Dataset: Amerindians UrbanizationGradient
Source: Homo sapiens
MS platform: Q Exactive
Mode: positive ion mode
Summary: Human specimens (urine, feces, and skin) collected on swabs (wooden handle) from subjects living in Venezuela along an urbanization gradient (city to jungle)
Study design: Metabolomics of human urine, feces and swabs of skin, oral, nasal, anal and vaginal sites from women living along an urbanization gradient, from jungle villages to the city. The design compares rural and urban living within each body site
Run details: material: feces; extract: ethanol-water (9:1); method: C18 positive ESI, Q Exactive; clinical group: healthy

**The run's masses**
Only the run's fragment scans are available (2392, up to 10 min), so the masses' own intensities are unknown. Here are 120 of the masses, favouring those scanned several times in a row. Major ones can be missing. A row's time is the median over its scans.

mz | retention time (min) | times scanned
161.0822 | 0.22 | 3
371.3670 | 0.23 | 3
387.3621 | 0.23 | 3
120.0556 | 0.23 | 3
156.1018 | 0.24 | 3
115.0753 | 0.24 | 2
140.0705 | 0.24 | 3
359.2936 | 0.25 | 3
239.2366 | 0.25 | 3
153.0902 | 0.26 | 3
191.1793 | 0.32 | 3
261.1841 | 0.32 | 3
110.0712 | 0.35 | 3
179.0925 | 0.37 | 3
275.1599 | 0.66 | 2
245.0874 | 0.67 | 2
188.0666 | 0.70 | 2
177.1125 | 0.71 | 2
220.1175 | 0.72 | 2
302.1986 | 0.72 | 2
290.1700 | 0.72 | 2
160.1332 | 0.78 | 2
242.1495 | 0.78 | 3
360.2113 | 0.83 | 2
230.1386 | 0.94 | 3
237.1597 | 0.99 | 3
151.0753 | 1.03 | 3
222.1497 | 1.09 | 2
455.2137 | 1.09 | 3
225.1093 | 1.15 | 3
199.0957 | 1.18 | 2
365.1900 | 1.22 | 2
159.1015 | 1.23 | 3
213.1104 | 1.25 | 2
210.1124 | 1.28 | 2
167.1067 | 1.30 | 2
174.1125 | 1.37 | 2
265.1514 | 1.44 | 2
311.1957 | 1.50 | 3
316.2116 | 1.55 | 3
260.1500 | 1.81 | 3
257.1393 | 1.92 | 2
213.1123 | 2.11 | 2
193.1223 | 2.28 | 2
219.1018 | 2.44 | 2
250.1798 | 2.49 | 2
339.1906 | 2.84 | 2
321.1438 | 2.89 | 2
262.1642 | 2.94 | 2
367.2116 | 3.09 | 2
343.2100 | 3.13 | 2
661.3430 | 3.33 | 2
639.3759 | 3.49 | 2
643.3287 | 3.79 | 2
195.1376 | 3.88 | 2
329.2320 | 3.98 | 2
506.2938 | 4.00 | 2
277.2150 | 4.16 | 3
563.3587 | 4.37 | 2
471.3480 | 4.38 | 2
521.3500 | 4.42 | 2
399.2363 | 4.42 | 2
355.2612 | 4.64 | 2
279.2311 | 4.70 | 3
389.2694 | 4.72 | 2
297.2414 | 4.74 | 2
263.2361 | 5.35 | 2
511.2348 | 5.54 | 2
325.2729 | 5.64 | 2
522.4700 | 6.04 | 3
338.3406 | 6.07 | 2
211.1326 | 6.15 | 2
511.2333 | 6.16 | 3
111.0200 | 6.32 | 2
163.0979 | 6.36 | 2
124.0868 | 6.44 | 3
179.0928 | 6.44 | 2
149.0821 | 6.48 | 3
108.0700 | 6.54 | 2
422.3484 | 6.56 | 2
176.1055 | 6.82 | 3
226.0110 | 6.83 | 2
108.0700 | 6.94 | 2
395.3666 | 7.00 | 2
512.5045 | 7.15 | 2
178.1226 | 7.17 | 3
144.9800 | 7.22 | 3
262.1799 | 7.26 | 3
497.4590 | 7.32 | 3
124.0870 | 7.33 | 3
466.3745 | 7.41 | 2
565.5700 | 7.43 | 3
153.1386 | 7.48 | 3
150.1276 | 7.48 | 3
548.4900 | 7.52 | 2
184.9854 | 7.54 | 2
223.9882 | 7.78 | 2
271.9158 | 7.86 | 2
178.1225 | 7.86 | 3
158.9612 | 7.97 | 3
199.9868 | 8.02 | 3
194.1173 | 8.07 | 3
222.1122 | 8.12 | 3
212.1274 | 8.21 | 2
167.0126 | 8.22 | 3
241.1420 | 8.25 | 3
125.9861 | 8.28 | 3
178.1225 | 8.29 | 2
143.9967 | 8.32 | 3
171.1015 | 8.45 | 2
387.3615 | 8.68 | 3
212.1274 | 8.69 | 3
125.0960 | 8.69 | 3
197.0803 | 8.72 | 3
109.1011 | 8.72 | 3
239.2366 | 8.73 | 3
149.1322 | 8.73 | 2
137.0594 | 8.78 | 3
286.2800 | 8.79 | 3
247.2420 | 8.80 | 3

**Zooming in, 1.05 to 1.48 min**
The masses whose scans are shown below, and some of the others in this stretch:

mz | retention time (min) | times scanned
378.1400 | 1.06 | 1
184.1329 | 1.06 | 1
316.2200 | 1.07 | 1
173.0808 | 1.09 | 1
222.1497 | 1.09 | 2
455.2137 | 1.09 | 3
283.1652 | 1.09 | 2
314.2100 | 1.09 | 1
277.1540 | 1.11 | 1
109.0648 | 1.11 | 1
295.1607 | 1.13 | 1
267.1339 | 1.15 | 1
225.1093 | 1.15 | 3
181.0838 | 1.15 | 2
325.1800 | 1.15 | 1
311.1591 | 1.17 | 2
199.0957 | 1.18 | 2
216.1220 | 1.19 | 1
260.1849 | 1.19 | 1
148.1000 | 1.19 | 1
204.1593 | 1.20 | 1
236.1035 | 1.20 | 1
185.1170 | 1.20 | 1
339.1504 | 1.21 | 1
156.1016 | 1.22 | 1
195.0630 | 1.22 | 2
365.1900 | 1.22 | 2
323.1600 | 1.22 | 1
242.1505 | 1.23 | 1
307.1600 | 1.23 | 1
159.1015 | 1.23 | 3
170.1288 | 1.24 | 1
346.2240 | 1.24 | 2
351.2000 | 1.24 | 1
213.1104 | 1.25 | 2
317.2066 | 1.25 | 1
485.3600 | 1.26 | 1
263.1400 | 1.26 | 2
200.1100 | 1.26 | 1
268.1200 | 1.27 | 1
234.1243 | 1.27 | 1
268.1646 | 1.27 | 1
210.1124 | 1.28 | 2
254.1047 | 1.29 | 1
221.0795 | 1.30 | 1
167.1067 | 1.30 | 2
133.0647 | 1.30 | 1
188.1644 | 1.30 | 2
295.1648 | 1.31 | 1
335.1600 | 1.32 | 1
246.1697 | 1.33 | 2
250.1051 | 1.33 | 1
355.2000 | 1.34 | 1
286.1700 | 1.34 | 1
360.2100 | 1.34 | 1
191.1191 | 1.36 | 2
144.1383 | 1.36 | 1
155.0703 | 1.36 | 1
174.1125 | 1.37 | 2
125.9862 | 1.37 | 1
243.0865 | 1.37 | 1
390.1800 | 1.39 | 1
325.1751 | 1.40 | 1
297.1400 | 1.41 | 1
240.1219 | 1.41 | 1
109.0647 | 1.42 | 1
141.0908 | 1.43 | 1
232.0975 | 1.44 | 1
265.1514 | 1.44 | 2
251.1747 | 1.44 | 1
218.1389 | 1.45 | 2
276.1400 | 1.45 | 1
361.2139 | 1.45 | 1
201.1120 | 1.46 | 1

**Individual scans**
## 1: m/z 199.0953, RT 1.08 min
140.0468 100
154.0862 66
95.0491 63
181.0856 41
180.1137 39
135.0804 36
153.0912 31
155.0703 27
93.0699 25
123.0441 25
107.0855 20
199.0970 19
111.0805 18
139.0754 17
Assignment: Mass differences fit H2O to 181.0856, CH2O2 to 153.0912, C2H4O2 to 139.0754, CH2O2 + H2O to 135.0804. By mass alone: 107.0855 C8H11+, 93.0699 C7H9+.

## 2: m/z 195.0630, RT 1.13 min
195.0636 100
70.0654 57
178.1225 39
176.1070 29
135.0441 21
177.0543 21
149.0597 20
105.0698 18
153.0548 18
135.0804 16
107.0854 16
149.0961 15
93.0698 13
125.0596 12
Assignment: By mass alone: 93.0698 C7H9+.

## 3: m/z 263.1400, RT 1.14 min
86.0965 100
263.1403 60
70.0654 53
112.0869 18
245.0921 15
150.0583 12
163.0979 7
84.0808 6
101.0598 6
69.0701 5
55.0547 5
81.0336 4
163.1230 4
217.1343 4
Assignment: Tentatively Leu-met, CSCCC(NC(=O)C(N)CC(C)C)C(=O)O or a related isomer (C11H22N2O3S, [M+H]+). Estimated probability 0.63. Likely class: Carboxylic acids and derivatives.
Peak assignments: 263.1403 C11H23N2O3S+ precursor; 163.1230 C10H15N2+; 150.0583 C5H12NO2S+; 101.0598 C5H9O2+; 86.0965 C5H12N+; 84.0808 C5H10N+; 81.0336 C5H5O+; 70.0654 C4H8N+; 69.0701 C5H9+; 55.0547 C4H7+

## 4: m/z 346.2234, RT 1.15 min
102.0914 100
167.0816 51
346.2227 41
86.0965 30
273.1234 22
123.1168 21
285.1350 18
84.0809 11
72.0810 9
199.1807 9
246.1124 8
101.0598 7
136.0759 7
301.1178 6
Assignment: C17H32NO6+; most likely C17H31NO6 as [M+H]+. No structure assigned. This scan alone may not settle the call. Estimated probability 0.89.
Candidates for C17H31NO6 [M+H]+, with the chance of each: CC1(C)CC(OC(=O)CCC(=O)OCCO)CC(C)(C)N1CCO (in silico) 13%; CC1(C)CC(OCCOC(=O)CCC(=O)O)CC(C)(C)N1CCO (in silico) 4%; something else 83%
Peak assignments: 346.2227 C17H32NO6+ precursor; 136.0759 C8H10NO+; 123.1168 C9H15+; 102.0914 C5H12NO+; 101.0598 C5H9O2+; 86.0965 C5H12N+; 84.0809 C5H10N+; 72.0810 C4H10N+

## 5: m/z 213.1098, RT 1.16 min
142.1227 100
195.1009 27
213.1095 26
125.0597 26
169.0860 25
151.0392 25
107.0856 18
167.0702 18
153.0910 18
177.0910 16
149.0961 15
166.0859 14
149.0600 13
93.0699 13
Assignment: Ion formula probably C9H18NaO4+. This spectrum alone may not be enough to confirm it.

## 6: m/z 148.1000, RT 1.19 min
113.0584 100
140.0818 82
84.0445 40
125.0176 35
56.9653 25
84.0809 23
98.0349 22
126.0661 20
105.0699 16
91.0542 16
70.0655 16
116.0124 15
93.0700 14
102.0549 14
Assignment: By mass alone: 105.0699 C8H9+, 93.0700 C7H9+, 91.0542 C7H7+.

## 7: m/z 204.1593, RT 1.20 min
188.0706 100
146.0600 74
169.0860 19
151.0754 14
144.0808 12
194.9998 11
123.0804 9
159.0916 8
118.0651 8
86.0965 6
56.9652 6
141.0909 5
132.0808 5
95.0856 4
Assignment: The ion is C10H22NO3+. This scan alone may not settle the call. Some main peaks are unassigned, so the spectrum may be mixed.

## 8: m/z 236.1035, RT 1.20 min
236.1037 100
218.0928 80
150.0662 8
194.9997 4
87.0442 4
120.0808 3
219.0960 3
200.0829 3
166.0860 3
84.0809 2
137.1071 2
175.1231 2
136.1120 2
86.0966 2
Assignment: C11H14N3O3+; most likely C11H13N3O3 as [M+H]+. No structure assigned. Estimated probability 0.82.
Candidates for C11H13N3O3 [M+H]+, with the chance of each: 4-[(2-oxo-1,3-dihydrobenzimidazol-5-yl)amino]butanoic acid, O=C(O)CCCNc1ccc2[nH]c(=O)[nH]c2c1 37%; something else 63%
Peak assignments: 236.1037 C11H14N3O3+ precursor; 218.0928 C11H12N3O2+ loss of H2O; 150.0662 C7H8N3O+ loss of C4H6O2; 120.0808 C8H10N+; 87.0442 C4H7O2+

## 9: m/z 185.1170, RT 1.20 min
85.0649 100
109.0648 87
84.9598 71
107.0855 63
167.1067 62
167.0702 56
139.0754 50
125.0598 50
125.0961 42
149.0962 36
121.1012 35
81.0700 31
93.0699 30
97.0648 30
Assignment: C10H17O3+; most likely C10H16O3 as [M+H]+. No structure assigned. Estimated probability 0.78.
Peak assignments: 167.1067 C10H15O2+ loss of H2O; 149.0962 C10H13O+ loss of 2 H2O; 139.0754 C8H11O2+ loss of C2H6O; 125.0598 C7H9O2+ loss of C3H8O; 109.0648 C7H9O+ loss of C3H8O2; 107.0855 C8H11+ loss of C2H6O3; 97.0648 C6H9O+ loss of C4H8O2; 93.0699 C7H9+ loss of C3H8O3; 85.0649 C5H9O+; 81.0700 C6H9+

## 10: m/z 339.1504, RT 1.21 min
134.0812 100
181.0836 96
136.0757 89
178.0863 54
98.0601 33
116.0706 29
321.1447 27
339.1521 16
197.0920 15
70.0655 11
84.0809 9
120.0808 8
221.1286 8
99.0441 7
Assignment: By mass alone: 134.0812 C5H12NO3+, 120.0808 C8H10N+, 116.0706 C5H10NO2+, 84.0809 C5H10N+, 70.0655 C4H8N+.

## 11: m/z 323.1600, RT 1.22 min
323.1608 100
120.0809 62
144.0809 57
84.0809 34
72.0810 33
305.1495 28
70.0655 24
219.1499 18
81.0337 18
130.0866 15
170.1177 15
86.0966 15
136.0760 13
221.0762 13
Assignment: Ion formula probably C16H23N2O5+. Estimated probability 0.88.
Peak assignments: 323.1608 C16H23N2O5+ precursor; 305.1495 C16H21N2O4+ loss of H2O; 219.1499 C13H19N2O+; 170.1177 C9H16NO2+; 144.0809 C10H10N+; 136.0760 C8H10NO+; 130.0866 C6H12NO2+; 120.0809 C8H10N+; 86.0966 C5H12N+; 84.0809 C5H10N+; 81.0337 C5H5O+; 72.0810 C4H10N+; 70.0655 C4H8N+

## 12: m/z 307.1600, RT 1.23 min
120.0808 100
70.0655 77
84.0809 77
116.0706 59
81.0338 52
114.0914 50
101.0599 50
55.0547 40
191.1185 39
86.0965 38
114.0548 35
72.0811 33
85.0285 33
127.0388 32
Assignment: By mass alone: 120.0808 C8H10N+, 116.0706 C5H10NO2+, 114.0548 C5H8NO2+, 86.0965 C5H12N+, 85.0285 C4H5O2+, 84.0809 C5H10N+, 72.0811 C4H10N+, 70.0655 C4H8N+, 55.0547 C4H7+. Ranked ion formulas (unconfirmed): C11H23N4O6+, score 0.13.

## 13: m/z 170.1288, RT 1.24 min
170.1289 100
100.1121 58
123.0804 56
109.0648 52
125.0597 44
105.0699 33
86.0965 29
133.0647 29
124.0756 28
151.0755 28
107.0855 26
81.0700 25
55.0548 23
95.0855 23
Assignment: C8H16N3O+; most likely C8H15N3O as [M+H]+. No structure assigned. Estimated probability 0.79.
Peak assignments: 170.1289 C8H16N3O+ precursor; 124.0756 C7H10NO+ loss of CH6N2; 109.0648 C7H9O+ loss of CH7N3; 100.1121 C6H14N+ loss of C2H2N2O; 95.0855 C7H11+ loss of CH5N3O; 86.0965 C5H12N+ loss of C3H4N2O; 81.0700 C6H9+ loss of C2H7N3O; 55.0548 C4H7+

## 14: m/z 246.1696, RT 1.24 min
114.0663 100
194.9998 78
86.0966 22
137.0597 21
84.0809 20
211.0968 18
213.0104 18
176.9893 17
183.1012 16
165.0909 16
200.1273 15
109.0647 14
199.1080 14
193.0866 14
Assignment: Ion formula probably C12H24NO4+. This scan alone may not settle the call.

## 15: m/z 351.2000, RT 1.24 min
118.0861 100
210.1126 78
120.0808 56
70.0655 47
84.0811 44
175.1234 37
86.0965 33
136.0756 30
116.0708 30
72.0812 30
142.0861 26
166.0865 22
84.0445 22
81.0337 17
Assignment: By mass alone: 120.0808 C8H10N+, 118.0861 C5H12NO2+, 116.0708 C5H10NO2+, 86.0965 C5H12N+, 84.0811 C5H10N+, 84.0445 C4H6NO+, 72.0812 C4H10N+, 70.0655 C4H8N+.

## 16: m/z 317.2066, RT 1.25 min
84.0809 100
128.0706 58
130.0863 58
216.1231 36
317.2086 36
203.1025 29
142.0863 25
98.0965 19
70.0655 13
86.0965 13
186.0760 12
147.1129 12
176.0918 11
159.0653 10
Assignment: C15H29N2O5+; most likely C15H28N2O5 as [M+H]+. No structure assigned. Estimated probability 0.83.
Peak assignments: 317.2086 C15H29N2O5+ precursor; 216.1231 C10H18NO4+; 203.1025 C8H15N2O4+; 186.0760 C8H12NO4+; 176.0918 C7H14NO4+; 159.0653 C7H11O4+; 147.1129 C6H15N2O2+; 142.0863 C7H12NO2+; 130.0863 C6H12NO2+; 128.0706 C6H10NO2+; 98.0965 C6H12N+; 86.0965 C5H12N+; 84.0809 C5H10N+; 70.0655 C4H8N+

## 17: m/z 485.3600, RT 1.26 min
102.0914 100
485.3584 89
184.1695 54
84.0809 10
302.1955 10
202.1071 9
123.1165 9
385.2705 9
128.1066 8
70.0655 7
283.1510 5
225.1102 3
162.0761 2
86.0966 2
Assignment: Tentatively CC1(C)CC(OC(=O)CCC(=O)OC2CC(C)(C)N(CCO)C(C)(C)C2)CC(C)(C)N1CCO or a related isomer (C26H48N2O6, [M+H]+). Estimated probability 0.52.
Candidates for C26H48N2O6 [M+H]+, with the chance of each: CC1(C)CC(OC(=O)CCC(=O)OC2CC(C)(C)N(CCO)C(C)(C)C2)CC(C)(C)N1CCO 39%; CCON1C(C)(C)CC(OC(=O)CCC(=O)OC2CC(C)(C)N(OCC)C(C)(C)C2)CC1(C)C 6%; something else 55%
Peak assignments: 485.3584 C26H49N2O6+ precursor; 385.2705 C20H37N2O5+; 302.1955 C15H28NO5+; 202.1071 C9H16NO4+; 184.1695 C11H22NO+; 128.1066 C7H14NO+; 123.1165 C9H15+; 102.0914 C5H12NO+; 84.0809 C5H10N+; 70.0655 C4H8N+

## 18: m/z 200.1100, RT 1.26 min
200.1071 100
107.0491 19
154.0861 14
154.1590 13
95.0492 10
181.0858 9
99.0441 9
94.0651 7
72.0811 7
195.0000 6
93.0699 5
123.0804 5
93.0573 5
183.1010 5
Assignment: By mass alone: 94.0651 C6H8N+, 93.0699 C7H9+, 72.0811 C4H10N+.

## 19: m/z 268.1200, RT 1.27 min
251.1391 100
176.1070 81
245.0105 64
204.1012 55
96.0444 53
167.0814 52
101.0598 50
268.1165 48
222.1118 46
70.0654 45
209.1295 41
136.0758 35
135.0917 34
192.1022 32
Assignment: By mass alone: 135.0917 C8H11N2+, 70.0654 C4H8N+.

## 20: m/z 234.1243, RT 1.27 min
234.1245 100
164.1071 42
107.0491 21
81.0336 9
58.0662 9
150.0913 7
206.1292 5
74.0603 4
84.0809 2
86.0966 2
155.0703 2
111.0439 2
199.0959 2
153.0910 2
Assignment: C12H16N3O2+; most likely C12H15N3O2 as [M+H]+. No structure assigned. Estimated probability 0.72.
Candidates for C12H15N3O2 [M+H]+, with the chance of each: CC1(C)C(=O)NC(=N)N1Cc1cccc(O)c1 5%; CN1C(N)=NC(=O)C1(C)Cc1ccc(O)cc1 (in silico) 5%; CC1(CCc2ccc(O)cc2)NC(=O)NC1=N 3%; something else 87%
Peak assignments: 234.1245 C12H16N3O2+ precursor; 206.1292 C11H16N3O+ loss of CO; 164.1071 C10H14NO+ loss of C2H2N2O; 153.0910 C9H13O2+ loss of C3H3N3; 150.0913 C9H12NO+ loss of C3H4N2O; 111.0439 C6H7O2+; 107.0491 C7H7O+; 86.0966 C5H12N+; 84.0809 C5H10N+; 81.0336 C5H5O+; 74.0603 C3H8NO+; 58.0662 C3H8N+

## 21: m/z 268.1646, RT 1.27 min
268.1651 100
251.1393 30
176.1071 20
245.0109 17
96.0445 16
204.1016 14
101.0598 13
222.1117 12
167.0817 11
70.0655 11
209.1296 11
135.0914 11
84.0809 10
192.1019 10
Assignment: Ion formula probably C13H22N3O3+. This scan alone may not settle the call. Estimated probability 0.72.
Candidates for C13H21N3O3 [M+H]+, with the chance of each: CCCCCC(=O)NC(Cc1cncn1C)C(=O)O (in silico) 14%; something else 86%
Peak assignments: 268.1651 C13H22N3O3+ precursor; 251.1393 C13H19N2O3+ loss of NH3; 222.1117 C12H16NO3+ loss of CH6N2; 209.1296 C11H17N2O2+ loss of C2H5NO; 204.1016 C12H14NO2+; 192.1019 C11H14NO2+ loss of C2H8N2O; 176.1071 C11H14NO+ loss of C2H8N2O2; 167.0817 C8H11N2O2+; 135.0914 C8H11N2+; 101.0598 C5H9O2+; 96.0445 C5H6NO+; 84.0809 C5H10N+; 70.0655 C4H8N+

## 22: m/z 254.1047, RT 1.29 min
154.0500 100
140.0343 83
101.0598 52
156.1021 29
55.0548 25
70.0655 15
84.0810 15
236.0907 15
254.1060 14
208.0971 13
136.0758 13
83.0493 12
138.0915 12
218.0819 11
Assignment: By mass alone: 84.0810 C5H10N+, 70.0655 C4H8N+, 55.0548 C4H7+. Ranked ion formulas (unconfirmed): C9H20NO5S+, score 0.39.

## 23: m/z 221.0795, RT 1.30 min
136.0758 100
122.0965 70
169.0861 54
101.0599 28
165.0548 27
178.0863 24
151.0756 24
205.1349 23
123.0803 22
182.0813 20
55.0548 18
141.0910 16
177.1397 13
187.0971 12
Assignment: By mass alone: 55.0548 C4H7+.

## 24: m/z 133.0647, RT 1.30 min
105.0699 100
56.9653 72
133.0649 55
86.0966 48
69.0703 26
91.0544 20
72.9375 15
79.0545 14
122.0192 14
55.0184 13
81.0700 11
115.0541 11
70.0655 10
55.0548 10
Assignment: Mass differences fit H2O to 115.0541, CO to 105.0699, C2H2O to 91.0544, C6H6 to 55.0184. By mass alone: 115.0541 C9H7+, 105.0699 C8H9+, 91.0544 C7H7+, 86.0966 C5H12N+, 79.0545 C6H7+, 70.0655 C4H8N+, 69.0703 C5H9+, 55.0548 C4H7+, 55.0184 C3H3O+.

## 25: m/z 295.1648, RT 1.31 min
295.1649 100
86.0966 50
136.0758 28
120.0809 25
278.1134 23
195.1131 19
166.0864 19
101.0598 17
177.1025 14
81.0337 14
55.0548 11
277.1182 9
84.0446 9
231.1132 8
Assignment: Likely H-Leu-Tyr-OH, CC(C)CC(N)C(=O)NC(Cc1ccc(O)cc1)C(=O)O or a close isomer (C15H22N2O4, [M+H]+). Estimated probability 0.83. Likely class: Carboxylic acids and derivatives.
Candidates for C15H22N2O4 [M+H]+, with the chance of each: H-Leu-Tyr-OH, CC(C)CC(N)C(=O)NC(Cc1ccc(O)cc1)C(=O)O 29%; Ile-Tyr, CCC(C)C(N)C(=O)NC(Cc1ccc(O)cc1)C(=O)O 11%; 2-(6-aminohexanoylamino)-3-(4-hydroxyphenyl)propanoic acid, NCCCCCC(=O)NC(Cc1ccc(O)cc1)C(=O)O 6%; H-Tyr-Leu-OH, CC(C)CC(NC(=O)C(N)Cc1ccc(O)cc1)C(=O)O 3%; something else 51%
Peak assignments: 295.1649 C15H23N2O4+ precursor; 231.1132 C13H15N2O2+; 195.1131 C10H15N2O2+; 177.1025 C10H13N2O+; 166.0864 C9H12NO2+; 136.0758 C8H10NO+; 120.0809 C8H10N+; 101.0598 C5H9O2+; 86.0966 C5H12N+; 84.0446 C4H6NO+; 81.0337 C5H5O+; 55.0548 C4H7+

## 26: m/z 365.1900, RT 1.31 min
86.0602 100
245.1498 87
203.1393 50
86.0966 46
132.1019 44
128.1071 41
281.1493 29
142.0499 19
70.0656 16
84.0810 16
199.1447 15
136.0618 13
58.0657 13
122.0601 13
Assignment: C15H29N2O8+; most likely C15H28N2O8 as [M+H]+. No structure assigned. Estimated probability 0.93. Likely class: Carboxylic acids and derivatives.
Peak assignments: 281.1493 C14H21N2O4+; 245.1498 C11H21N2O4+; 203.1393 C9H19N2O3+; 199.1447 C10H19N2O2+; 142.0499 C6H8NO3+; 132.1019 C6H14NO2+; 128.1071 C7H14NO+; 122.0601 C7H8NO+; 86.0966 C5H12N+; 86.0602 C4H8NO+; 84.0810 C5H10N+; 70.0656 C4H8N+; 58.0657 C3H8N+

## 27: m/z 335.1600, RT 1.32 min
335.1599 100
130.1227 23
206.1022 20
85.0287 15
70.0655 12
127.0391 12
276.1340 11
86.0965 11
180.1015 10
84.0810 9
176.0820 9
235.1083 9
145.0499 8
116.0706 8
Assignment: Ion formula probably C17H23N2O5+. This ion alone may not settle the call. Estimated probability 0.51.
Peak assignments: 335.1599 C17H23N2O5+ precursor; 276.1340 C16H20O4+•; 235.1083 C12H15N2O3+; 206.1022 C8H16NO5+; 180.1015 C10H14NO2+; 176.0820 C11H12O2+•; 145.0499 C6H9O4+; 130.1227 C7H16NO+; 127.0391 C6H7O3+; 116.0706 C5H10NO2+; 86.0965 C5H12N+; 85.0287 C4H5O2+; 84.0810 C5H10N+; 70.0655 C4H8N+

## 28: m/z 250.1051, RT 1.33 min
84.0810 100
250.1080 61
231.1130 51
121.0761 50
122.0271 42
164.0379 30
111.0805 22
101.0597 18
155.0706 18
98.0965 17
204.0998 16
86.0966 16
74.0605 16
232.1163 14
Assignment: Ion formula probably C13H16NO4+. This scan alone may not settle the call. Estimated probability 0.85.
Peak assignments: 250.1080 C13H16NO4+ precursor; 155.0706 C8H11O3+ loss of C5H5NO; 111.0805 C7H11O+; 101.0597 C5H9O2+; 98.0965 C6H12N+; 86.0966 C5H12N+; 84.0810 C5H10N+; 74.0605 C3H8NO+

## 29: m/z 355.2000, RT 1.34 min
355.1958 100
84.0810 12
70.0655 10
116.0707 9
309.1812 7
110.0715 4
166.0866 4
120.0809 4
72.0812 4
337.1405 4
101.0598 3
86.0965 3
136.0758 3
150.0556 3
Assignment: By mass alone: 120.0809 C8H10N+, 116.0707 C5H10NO2+, 86.0965 C5H12N+, 84.0810 C5H10N+, 72.0812 C4H10N+, 70.0655 C4H8N+. Ranked ion formulas (unconfirmed): C21H27N2O3+, score 0.16.

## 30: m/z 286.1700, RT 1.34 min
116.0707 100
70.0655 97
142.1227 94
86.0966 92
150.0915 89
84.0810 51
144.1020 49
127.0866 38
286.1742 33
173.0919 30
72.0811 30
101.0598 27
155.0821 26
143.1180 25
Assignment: By mass alone: 86.0966 C5H12N+, 84.0810 C5H10N+, 72.0811 C4H10N+, 70.0655 C4H8N+.

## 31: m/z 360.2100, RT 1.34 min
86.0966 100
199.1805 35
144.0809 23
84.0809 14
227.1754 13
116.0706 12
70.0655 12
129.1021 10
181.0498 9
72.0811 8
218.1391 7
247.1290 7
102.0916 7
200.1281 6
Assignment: C16H30N3O6+; most likely C16H29N3O6 as [M+H]+. No structure assigned. Estimated probability 0.93.
Peak assignments: 247.1290 C10H19N2O5+; 227.1754 C12H23N2O2+; 218.1391 C10H20NO4+; 200.1281 C10H18NO3+; 199.1805 C11H23N2O+; 181.0498 C9H9O4+; 144.0809 C10H10N+; 129.1021 C6H13N2O+; 116.0706 C5H10NO2+; 102.0916 C5H12NO+; 86.0966 C5H12N+; 84.0809 C5H10N+; 72.0811 C4H10N+; 70.0655 C4H8N+

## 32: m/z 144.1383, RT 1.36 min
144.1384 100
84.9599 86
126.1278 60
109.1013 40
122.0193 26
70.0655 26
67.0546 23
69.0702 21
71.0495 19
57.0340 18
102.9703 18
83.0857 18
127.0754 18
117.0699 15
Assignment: C8H18NO+; most likely C8H17NO as [M+H]+. No structure assigned. Estimated probability 0.79.
Peak assignments: 144.1384 C8H18NO+ precursor; 126.1278 C8H16N+ loss of H2O; 109.1013 C8H13+ loss of H2O + NH3; 83.0857 C6H11+ loss of C2H7NO; 71.0495 C4H7O+ loss of C4H11N; 70.0655 C4H8N+ loss of C4H10O; 69.0702 C5H9+ loss of C3H9NO; 67.0546 C5H7+; 57.0340 C3H5O+ loss of C5H13N

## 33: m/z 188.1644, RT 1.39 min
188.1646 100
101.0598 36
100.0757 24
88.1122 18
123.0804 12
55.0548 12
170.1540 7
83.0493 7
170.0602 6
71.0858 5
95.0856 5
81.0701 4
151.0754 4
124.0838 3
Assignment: C10H22NO2+; most likely C10H21NO2 as [M+H]+. No structure assigned. Estimated probability 0.99.
Peak assignments: 188.1646 C10H22NO2+ precursor; 170.1540 C10H20NO+ loss of H2O; 101.0598 C5H9O2+ loss of C5H13N; 100.0757 C5H10NO+ loss of C5H12O; 95.0856 C7H11+; 88.1122 C5H14N+; 83.0493 C5H7O+; 81.0701 C6H9+; 71.0858 C5H11+; 55.0548 C4H7+

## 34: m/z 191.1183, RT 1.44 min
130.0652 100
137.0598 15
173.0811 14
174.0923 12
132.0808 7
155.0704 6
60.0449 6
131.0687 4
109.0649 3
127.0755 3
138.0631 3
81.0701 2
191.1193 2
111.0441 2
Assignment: C11H15N2O+; most likely C11H14N2O as [M+H]+. No structure assigned. Estimated probability 0.86. Likely class: Indoles and derivatives.
Candidates for C11H14N2O [M+H]+, with the chance of each: Tryptophanol, NC(CO)Cc1c[nH]c2ccccc12 15%; something else 85%
Peak assignments: 191.1193 C11H15N2O+ precursor; 174.0923 C11H12NO+ loss of NH3; 132.0808 C9H10N+ loss of C2H5NO; 130.0652 C9H8N+ loss of C2H7NO; 60.0449 C2H6NO+

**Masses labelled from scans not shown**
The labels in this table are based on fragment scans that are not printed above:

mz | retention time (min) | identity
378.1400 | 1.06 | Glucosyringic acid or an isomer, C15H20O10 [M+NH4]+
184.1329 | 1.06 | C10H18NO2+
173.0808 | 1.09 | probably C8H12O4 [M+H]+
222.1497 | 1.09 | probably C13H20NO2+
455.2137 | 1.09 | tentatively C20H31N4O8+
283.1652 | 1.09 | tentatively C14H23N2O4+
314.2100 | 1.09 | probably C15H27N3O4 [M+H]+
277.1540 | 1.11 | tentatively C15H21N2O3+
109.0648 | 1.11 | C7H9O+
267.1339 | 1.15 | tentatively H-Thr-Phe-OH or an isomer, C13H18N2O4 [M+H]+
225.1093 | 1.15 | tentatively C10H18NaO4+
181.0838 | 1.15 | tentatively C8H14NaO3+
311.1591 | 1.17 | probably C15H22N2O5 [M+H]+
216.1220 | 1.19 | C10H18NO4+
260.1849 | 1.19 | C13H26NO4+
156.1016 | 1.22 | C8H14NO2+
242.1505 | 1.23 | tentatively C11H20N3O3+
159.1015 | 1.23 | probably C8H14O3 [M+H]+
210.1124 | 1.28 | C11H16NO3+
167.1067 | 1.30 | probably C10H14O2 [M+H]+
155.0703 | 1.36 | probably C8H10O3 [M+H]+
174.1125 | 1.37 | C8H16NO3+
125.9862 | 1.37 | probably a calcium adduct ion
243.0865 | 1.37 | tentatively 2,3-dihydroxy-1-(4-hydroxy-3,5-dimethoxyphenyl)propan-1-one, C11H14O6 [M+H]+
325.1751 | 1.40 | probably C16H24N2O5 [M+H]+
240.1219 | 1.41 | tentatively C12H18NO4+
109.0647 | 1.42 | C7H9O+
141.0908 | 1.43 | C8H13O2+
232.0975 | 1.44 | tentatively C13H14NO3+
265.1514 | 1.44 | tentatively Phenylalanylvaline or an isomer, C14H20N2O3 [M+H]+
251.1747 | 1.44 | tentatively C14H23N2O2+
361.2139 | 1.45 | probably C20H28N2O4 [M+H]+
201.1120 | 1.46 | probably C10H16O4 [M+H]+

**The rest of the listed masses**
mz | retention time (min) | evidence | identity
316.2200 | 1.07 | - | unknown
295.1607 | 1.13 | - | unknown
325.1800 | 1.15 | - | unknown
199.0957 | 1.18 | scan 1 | unknown
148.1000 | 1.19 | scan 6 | unknown
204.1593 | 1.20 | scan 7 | probably C10H22NO3+ (the spectrum may be mixed)
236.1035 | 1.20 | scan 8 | probably C11H13N3O3 [M+H]+
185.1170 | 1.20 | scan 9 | probably C10H16O3 [M+H]+
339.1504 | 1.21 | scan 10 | unknown
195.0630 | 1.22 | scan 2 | unknown
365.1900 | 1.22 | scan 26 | probably C15H28N2O8 [M+H]+
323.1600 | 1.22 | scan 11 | tentatively C16H23N2O5+
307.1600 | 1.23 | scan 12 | unknown
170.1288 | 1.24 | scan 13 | probably C8H15N3O [M+H]+
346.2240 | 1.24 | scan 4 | probably C17H31NO6 [M+H]+
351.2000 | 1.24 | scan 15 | unknown
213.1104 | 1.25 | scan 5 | tentatively C9H18NaO4+
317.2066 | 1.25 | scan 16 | probably C15H28N2O5 [M+H]+
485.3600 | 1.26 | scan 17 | tentatively CC1(C)CC(OC(=O)CCC(=O)OC2CC(C)(C)N(CCO)C(C)(C)C2)CC(C)(C)N1CCO or an isomer, C26H48N2O6 [M+H]+, usually a lab contaminant
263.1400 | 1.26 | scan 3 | tentatively Leu-met or an isomer, C11H22N2O3S [M+H]+
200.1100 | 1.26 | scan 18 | unknown
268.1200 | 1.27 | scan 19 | unknown
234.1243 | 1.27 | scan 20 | probably C12H15N3O2 [M+H]+
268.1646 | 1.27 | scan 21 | tentatively C13H22N3O3+
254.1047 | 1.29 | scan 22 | unknown
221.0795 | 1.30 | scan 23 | unknown
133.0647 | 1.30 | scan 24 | unknown
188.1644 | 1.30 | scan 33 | probably C10H21NO2 [M+H]+
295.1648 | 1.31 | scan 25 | likely H-Leu-Tyr-OH or an isomer, C15H22N2O4 [M+H]+
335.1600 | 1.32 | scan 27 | tentatively C17H23N2O5+
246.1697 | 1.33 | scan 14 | tentatively C12H24NO4+
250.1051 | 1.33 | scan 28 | tentatively C13H16NO4+
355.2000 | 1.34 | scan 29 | unknown
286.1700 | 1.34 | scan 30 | unknown
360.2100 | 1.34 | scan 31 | probably C16H29N3O6 [M+H]+
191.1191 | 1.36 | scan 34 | probably C11H14N2O [M+H]+
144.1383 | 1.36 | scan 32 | probably C8H17NO [M+H]+
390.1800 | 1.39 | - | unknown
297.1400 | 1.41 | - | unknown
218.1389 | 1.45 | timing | probably [M+NH4]+ of the molecule that gives 201.1120 (C10H16O4)
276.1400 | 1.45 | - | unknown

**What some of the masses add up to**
- At 1.46 min, 2 masses probably come from one molecule, C10H16O4: 201.1120 [M+H]+ and 218.1389 [M+NH4]+.